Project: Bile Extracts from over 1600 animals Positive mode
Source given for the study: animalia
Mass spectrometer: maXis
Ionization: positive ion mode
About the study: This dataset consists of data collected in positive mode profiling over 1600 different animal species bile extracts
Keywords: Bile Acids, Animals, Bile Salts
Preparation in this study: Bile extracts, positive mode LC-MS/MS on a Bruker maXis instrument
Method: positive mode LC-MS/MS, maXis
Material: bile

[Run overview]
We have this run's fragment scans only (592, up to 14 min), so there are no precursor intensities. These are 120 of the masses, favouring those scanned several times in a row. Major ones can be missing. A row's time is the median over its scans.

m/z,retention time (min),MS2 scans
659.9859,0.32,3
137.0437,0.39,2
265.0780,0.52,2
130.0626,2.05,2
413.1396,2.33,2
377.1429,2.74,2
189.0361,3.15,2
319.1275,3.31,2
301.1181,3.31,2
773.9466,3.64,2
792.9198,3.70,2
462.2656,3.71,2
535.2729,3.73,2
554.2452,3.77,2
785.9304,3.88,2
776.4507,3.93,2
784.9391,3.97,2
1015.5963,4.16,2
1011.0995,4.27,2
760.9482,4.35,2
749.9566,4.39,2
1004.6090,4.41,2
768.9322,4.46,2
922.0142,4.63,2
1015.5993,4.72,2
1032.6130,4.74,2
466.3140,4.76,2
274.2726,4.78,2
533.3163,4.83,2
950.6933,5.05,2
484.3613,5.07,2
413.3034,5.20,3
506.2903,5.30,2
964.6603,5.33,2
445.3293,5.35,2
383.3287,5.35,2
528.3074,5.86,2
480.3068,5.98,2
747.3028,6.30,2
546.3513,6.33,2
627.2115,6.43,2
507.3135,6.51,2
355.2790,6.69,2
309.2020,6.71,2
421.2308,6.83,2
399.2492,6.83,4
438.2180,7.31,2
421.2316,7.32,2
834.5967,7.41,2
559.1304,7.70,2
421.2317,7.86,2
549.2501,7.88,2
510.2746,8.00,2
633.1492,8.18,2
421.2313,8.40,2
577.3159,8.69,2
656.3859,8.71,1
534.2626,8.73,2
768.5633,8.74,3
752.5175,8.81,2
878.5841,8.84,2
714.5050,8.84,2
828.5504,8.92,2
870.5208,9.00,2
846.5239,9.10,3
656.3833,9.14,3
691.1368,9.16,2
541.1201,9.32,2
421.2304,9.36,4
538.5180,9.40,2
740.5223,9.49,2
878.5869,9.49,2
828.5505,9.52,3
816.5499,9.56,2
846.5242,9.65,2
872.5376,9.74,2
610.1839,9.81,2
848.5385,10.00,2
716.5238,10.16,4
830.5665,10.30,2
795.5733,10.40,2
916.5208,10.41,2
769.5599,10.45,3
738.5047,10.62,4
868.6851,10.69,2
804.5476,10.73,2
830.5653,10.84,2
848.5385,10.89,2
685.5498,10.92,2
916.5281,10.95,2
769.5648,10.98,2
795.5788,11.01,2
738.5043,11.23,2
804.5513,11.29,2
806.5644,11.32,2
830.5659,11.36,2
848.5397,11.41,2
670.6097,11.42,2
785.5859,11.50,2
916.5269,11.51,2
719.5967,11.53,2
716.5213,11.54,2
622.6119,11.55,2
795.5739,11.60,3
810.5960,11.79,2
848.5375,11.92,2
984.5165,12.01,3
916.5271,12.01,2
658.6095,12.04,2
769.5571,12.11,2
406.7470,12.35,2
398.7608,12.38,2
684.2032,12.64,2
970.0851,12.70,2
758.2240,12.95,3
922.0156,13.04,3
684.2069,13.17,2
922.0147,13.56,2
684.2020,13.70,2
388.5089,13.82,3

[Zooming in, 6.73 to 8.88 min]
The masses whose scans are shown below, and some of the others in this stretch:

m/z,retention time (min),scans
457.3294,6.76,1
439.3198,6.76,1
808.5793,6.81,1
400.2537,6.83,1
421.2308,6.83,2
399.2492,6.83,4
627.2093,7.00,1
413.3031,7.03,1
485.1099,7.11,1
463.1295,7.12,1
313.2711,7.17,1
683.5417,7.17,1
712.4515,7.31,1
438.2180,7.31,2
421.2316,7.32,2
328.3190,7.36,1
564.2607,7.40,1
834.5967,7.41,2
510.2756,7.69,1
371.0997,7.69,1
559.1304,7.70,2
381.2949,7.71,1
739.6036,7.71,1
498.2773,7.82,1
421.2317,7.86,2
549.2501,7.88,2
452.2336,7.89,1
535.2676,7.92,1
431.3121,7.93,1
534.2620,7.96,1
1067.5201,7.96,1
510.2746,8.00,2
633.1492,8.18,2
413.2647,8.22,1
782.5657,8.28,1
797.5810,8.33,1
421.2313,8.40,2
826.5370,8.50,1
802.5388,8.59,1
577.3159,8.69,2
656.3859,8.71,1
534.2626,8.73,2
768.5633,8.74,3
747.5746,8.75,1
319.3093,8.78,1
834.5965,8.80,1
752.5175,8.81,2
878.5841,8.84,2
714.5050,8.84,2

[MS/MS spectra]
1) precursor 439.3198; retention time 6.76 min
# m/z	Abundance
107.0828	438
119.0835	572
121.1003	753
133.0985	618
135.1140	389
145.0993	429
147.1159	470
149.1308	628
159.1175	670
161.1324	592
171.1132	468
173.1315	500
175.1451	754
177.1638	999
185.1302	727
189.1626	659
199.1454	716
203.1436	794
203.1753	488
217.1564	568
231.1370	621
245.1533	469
Composition C29H43O3+; not identified further.
Peak formulas, by exact mass:
m/z 119.0835 C9H11+
m/z 121.1003 C9H13+
m/z 145.0993 C11H13+
m/z 147.1159 C11H15+
m/z 149.1308 C11H17+
m/z 159.1175 C12H15+
m/z 161.1324 C12H17+
m/z 173.1315 C13H17+
m/z 177.1638 C13H21+
m/z 185.1302 C14H17+
m/z 189.1626 C14H21+
m/z 199.1454 C15H19+
m/z 203.1436 C14H19O+
m/z 217.1564 C15H21O+
m/z 231.1370 C15H19O2+
m/z 245.1533 C16H21O2+ (C13H22O lost)

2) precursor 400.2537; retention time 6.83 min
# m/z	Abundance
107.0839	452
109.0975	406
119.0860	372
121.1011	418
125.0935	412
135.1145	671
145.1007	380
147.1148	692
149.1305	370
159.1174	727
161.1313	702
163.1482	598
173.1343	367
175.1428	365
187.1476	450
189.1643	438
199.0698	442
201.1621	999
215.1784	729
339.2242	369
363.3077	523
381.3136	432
Fragments with one fitting formula: 163.1482 C12H19+, 121.1011 C9H13+. Formula: undetermined. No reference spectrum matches.

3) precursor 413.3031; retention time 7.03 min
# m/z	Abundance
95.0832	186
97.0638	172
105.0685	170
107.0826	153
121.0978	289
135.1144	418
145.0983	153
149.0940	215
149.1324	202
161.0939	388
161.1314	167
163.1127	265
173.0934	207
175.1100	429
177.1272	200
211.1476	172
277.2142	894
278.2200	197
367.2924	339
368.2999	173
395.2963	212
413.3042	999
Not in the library, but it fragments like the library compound (CC(CCC(=O)O)C1CCC2C3=CC=C4CC(=O)CCC4(C)C3CCC21C) offset by +42.0470 = +C3H6. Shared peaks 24, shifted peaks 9. Likely C27H40O3, observed as [M+H]+. The scaffold is a hypothesis.
Peak formulas, by exact mass:
m/z 95.0832 C7H11+
m/z 97.0638 C6H9O+
m/z 105.0685 C8H9+
m/z 135.1144 C10H15+
m/z 149.0940 C10H13O+
m/z 149.1324 C11H17+
m/z 161.0939 C11H13O+
m/z 161.1314 C12H17+
m/z 163.1127 C11H15O+
m/z 173.0934 C12H13O+
m/z 175.1100 C12H15O+
m/z 177.1272 C12H17O+
m/z 211.1476 C16H19+
m/z 277.2142 C18H29O2+ (C9H12O lost)
m/z 395.2963 C27H39O2+ (H2O lost)
m/z 413.3042 C27H41O3+ (precursor)

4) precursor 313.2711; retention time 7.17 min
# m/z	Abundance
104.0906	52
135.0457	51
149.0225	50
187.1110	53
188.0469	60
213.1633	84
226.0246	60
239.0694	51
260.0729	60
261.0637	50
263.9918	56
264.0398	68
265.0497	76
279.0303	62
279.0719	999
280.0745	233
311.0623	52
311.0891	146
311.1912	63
Best ion formula, uncertain: C19H37O3+. A better scan would help confirm this. Much of the strong signal is not assigned to this ion.

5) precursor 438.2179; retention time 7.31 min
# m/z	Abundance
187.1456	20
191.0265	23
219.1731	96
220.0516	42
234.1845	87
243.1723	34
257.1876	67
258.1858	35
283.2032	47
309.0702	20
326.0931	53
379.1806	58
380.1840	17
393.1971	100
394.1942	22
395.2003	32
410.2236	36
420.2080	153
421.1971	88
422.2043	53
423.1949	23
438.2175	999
Neutral losses: H2O to 420.2080, CO to 410.2236, CH3NO to 393.1971. Tentative formulas, best first: C25H32N3O2S+, score 0.33. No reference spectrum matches.

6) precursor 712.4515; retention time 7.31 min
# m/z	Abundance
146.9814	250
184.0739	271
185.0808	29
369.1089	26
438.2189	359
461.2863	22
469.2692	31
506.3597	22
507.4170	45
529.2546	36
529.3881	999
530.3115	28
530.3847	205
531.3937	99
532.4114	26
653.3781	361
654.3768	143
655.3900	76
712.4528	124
Best ion formula, uncertain: C38H67NO9P+. Another ion of the same compound would help confirm this.
Peak formulas, by exact mass:
m/z 438.2189 C19H37NO8P+
m/z 531.3937 C33H56O3P+ (C5H11NO6 lost)
m/z 653.3781 C35H58O9P+ (C3H9N lost)
m/z 654.3768 C34H57NO9P+ (C4H10 lost)
m/z 655.3900 C35H60O9P+ (C3H7N lost)
m/z 712.4528 C38H67NO9P+ (precursor)

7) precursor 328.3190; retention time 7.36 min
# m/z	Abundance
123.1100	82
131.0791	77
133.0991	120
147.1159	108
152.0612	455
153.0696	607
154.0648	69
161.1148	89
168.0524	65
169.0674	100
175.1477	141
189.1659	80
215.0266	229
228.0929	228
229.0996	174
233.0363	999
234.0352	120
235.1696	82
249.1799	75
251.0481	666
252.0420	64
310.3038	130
Best ion formula, uncertain: C20H42NO2+. A better scan would help confirm this.

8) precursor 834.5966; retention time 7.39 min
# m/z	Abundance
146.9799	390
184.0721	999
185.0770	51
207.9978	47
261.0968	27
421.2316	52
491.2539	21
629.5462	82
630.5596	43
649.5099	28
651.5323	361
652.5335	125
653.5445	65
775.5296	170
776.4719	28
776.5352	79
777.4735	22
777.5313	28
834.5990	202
Likely the lipid PC 40:6 (C48H84NO8P, [M+H]+). A better scan would help confirm this.
Peak formulas, by exact mass:
m/z 184.0721 C5H15NO4P+
m/z 207.9978 C5H7NO6P+
m/z 775.5296 C45H76O8P+ (C3H9N lost)
m/z 834.5990 C48H85NO8P+ (precursor)

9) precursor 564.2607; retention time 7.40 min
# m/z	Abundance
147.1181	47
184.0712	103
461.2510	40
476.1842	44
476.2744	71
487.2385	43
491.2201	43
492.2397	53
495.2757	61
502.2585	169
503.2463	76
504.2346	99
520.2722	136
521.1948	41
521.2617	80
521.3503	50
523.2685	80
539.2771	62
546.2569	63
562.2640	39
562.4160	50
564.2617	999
Neutral losses: CO2 to 520.2722, C2H4O2 to 504.2346. Formula: undetermined. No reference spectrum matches.

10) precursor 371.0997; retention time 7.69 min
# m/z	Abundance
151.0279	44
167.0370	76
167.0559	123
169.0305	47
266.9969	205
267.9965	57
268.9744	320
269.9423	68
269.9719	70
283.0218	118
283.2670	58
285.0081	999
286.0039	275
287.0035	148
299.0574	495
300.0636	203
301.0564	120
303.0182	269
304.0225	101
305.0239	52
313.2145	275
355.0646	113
Reads as siloxane background ion.

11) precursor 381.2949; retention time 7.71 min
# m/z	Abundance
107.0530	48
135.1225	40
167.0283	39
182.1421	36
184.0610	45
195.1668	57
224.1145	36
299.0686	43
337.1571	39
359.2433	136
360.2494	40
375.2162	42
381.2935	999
Composition C21H42NaO4+; not identified further. Another ion of the same compound would help confirm this.

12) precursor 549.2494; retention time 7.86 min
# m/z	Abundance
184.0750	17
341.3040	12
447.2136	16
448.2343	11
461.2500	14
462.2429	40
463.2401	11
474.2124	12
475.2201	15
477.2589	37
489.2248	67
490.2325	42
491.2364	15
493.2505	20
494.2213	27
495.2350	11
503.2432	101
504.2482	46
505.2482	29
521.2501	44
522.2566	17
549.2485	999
Neutral losses: CO to 521.2501, CH2O2 to 503.2432, C2H4O2 to 489.2248, C2H5NO2 to 474.2124. Tentative formulas, best first: C20H41N2O15+, score 0.22. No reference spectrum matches.

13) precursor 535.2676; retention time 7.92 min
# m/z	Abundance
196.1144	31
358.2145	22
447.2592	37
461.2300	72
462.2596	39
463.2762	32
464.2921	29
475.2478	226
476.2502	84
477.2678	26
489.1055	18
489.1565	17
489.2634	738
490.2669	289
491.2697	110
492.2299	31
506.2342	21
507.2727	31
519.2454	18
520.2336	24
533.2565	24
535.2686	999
Neutral losses: CH2O2 to 489.2634, C2H4O2 to 475.2478. Tentative formulas, best first: C33H35N4O3+, score 0.21. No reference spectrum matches.

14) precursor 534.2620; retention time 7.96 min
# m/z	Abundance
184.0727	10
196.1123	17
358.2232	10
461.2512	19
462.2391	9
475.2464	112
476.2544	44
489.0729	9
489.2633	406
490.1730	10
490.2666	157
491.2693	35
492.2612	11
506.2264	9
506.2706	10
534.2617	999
Tentative formulas, best first: C35H36NO4+, score 0.11. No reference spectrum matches.

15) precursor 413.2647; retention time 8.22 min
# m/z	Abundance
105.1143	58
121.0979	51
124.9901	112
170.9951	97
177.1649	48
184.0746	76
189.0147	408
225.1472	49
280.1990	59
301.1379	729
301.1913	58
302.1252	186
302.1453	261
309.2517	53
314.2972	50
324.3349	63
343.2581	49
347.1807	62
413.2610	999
Tentatively Diisooctyl phthalate, CC(C)CCCCCOC(=O)c1ccccc1C(=O)OCCCCCC(C)C or a related isomer (C24H38O4, [M+Na]+). Class: Benzene and substituted derivatives.
Peak formulas, by exact mass:
m/z 177.1649 C13H21+
m/z 189.0147 C8H6NaO4+
m/z 301.1379 C16H22NaO4+ (C8H16 lost)
m/z 413.2610 C24H38NaO4+ (precursor)

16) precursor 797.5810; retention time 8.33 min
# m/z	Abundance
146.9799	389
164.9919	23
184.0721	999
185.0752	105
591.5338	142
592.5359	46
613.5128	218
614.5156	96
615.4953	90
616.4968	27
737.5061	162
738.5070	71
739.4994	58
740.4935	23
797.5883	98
Best ion formula, uncertain: C45H83NO8P+. What was isolated is the M+1 isotope of that ion.

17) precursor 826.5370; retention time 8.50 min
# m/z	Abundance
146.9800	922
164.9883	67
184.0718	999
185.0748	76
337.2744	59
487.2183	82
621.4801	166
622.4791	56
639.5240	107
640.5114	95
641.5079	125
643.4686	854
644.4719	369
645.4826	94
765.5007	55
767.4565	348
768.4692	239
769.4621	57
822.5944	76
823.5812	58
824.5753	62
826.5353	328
Best ion formula, uncertain: C46H78NNaO8P+. Another ion of the same compound would help confirm this.
Peak formulas, by exact mass:
m/z 146.9800 C2H5NaO4P+
m/z 767.4565 C43H69NaO8P+ (C3H9N lost)
m/z 826.5353 C46H78NNaO8P+ (precursor)

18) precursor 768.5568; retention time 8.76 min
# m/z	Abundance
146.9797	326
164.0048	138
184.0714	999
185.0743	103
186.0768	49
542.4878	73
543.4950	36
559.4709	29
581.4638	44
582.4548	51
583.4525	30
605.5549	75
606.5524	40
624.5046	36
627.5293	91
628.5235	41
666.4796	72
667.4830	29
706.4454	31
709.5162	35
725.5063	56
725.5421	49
Best ion formula, uncertain: C43H79NO8P+. Class: Glycerophospholipids. A better scan would help confirm this.
Peak formulas, by exact mass:
m/z 184.0714 C5H15NO4P+
m/z 581.4638 C35H66O4P+ (C8H13NO4 lost)
m/z 582.4548 C34H65NO4P+ (C9H14O4 lost)
m/z 627.5293 C41H71O4+ (C2H8NO4P lost)
m/z 666.4796 C38H69NO6P+ (C5H10O2 lost)
m/z 725.5063 C41H74O8P+ (C2H5N lost)
m/z 725.5421 C42H78O7P+ (HNCO lost)

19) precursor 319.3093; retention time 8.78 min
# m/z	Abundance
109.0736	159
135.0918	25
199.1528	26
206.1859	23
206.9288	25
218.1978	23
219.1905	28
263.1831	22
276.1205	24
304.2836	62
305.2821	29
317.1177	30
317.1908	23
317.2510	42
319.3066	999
Best ion formula, uncertain: C21H39N2+. A better scan would help confirm this.

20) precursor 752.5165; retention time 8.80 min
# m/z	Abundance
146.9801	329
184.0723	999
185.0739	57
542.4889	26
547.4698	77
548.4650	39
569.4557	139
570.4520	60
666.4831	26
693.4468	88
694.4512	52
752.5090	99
Tentatively the lipid PC 34:5 (C42H74NO8P, [M+H]+).
Peak formulas, by exact mass:
m/z 184.0723 C5H15NO4P+
m/z 547.4698 C35H63O4+
m/z 693.4468 C39H66O8P+ (C3H9N lost)

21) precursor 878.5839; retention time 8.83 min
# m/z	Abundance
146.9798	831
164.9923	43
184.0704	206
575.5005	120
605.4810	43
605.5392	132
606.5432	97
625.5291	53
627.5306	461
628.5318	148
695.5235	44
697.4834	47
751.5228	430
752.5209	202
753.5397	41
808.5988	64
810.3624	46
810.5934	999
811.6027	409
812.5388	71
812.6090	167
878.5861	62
Best ion formula, uncertain: C47H86NNaO10P+. Another ion of the same compound would help confirm this.
Peak formulas, by exact mass:
m/z 146.9798 C2H5NaO4P+
m/z 878.5861 C47H86NNaO10P+ (precursor)

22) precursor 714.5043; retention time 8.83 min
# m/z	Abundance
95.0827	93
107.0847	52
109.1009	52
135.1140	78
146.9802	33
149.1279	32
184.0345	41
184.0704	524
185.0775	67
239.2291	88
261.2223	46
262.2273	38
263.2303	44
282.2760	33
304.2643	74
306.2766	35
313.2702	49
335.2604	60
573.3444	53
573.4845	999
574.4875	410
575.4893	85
Composition C39H73NO8P+; not identified further. Class: Glycerophospholipids.
Peak formulas, by exact mass:
m/z 107.0847 C8H11+
m/z 109.1009 C8H13+
m/z 184.0345 C4H11NO5P+
m/z 184.0704 C5H15NO4P+
m/z 261.2223 C18H29O+
m/z 304.2643 C20H34NO+
m/z 313.2702 C19H37O3+
m/z 573.4845 C37H65O4+ (C2H8NO4P lost)

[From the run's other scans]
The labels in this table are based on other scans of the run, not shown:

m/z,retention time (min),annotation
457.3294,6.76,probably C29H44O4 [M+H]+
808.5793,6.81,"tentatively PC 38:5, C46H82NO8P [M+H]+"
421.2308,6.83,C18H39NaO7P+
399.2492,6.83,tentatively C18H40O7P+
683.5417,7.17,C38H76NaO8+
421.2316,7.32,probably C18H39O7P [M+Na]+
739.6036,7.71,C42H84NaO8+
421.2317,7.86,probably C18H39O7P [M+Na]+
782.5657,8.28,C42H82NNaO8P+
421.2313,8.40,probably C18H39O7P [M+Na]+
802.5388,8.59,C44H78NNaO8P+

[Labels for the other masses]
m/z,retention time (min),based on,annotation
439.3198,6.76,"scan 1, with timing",probably [M+H-H2O]+ of the molecule that gives 457.3294 (C29H44O4)
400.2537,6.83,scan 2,unknown
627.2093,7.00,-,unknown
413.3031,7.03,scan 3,probably C27H40O3 [M+H]+
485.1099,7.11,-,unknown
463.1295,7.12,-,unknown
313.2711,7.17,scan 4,tentatively C19H37O3+ (the spectrum may be mixed)
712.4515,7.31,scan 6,tentatively C38H67NO9P+
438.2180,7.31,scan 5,unknown
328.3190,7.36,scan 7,tentatively C20H42NO2+
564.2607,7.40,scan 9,unknown
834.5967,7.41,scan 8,"likely PC 40:6, C48H84NO8P [M+H]+"
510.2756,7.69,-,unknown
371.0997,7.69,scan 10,probably a siloxane background ion
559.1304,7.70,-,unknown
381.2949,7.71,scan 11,probably C21H42NaO4+
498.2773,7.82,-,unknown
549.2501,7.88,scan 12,unknown
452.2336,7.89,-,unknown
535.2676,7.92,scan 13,unknown
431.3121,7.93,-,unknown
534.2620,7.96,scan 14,unknown
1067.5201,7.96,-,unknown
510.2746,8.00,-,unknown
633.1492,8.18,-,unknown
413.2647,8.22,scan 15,"tentatively Diisooctyl phthalate or an isomer, C24H38O4 [M+Na]+, usually a lab contaminant"
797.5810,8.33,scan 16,perhaps an isotope peak of C45H83NO8P+
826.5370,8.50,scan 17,tentatively C46H78NNaO8P+
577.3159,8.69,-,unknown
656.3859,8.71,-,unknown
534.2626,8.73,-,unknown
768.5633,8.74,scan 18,tentatively C43H79NO8P+
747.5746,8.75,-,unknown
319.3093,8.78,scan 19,tentatively C21H39N2+
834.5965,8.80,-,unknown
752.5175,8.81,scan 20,"tentatively PC 34:5, C42H74NO8P [M+H]+"
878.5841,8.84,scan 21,tentatively C47H86NNaO10P+
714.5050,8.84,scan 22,C39H73NO8P+

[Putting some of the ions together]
- At 6.76 min, 2 masses probably come from one molecule, C29H44O4: 457.3294 [M+H]+ and 439.3198 [M+H-H2O]+.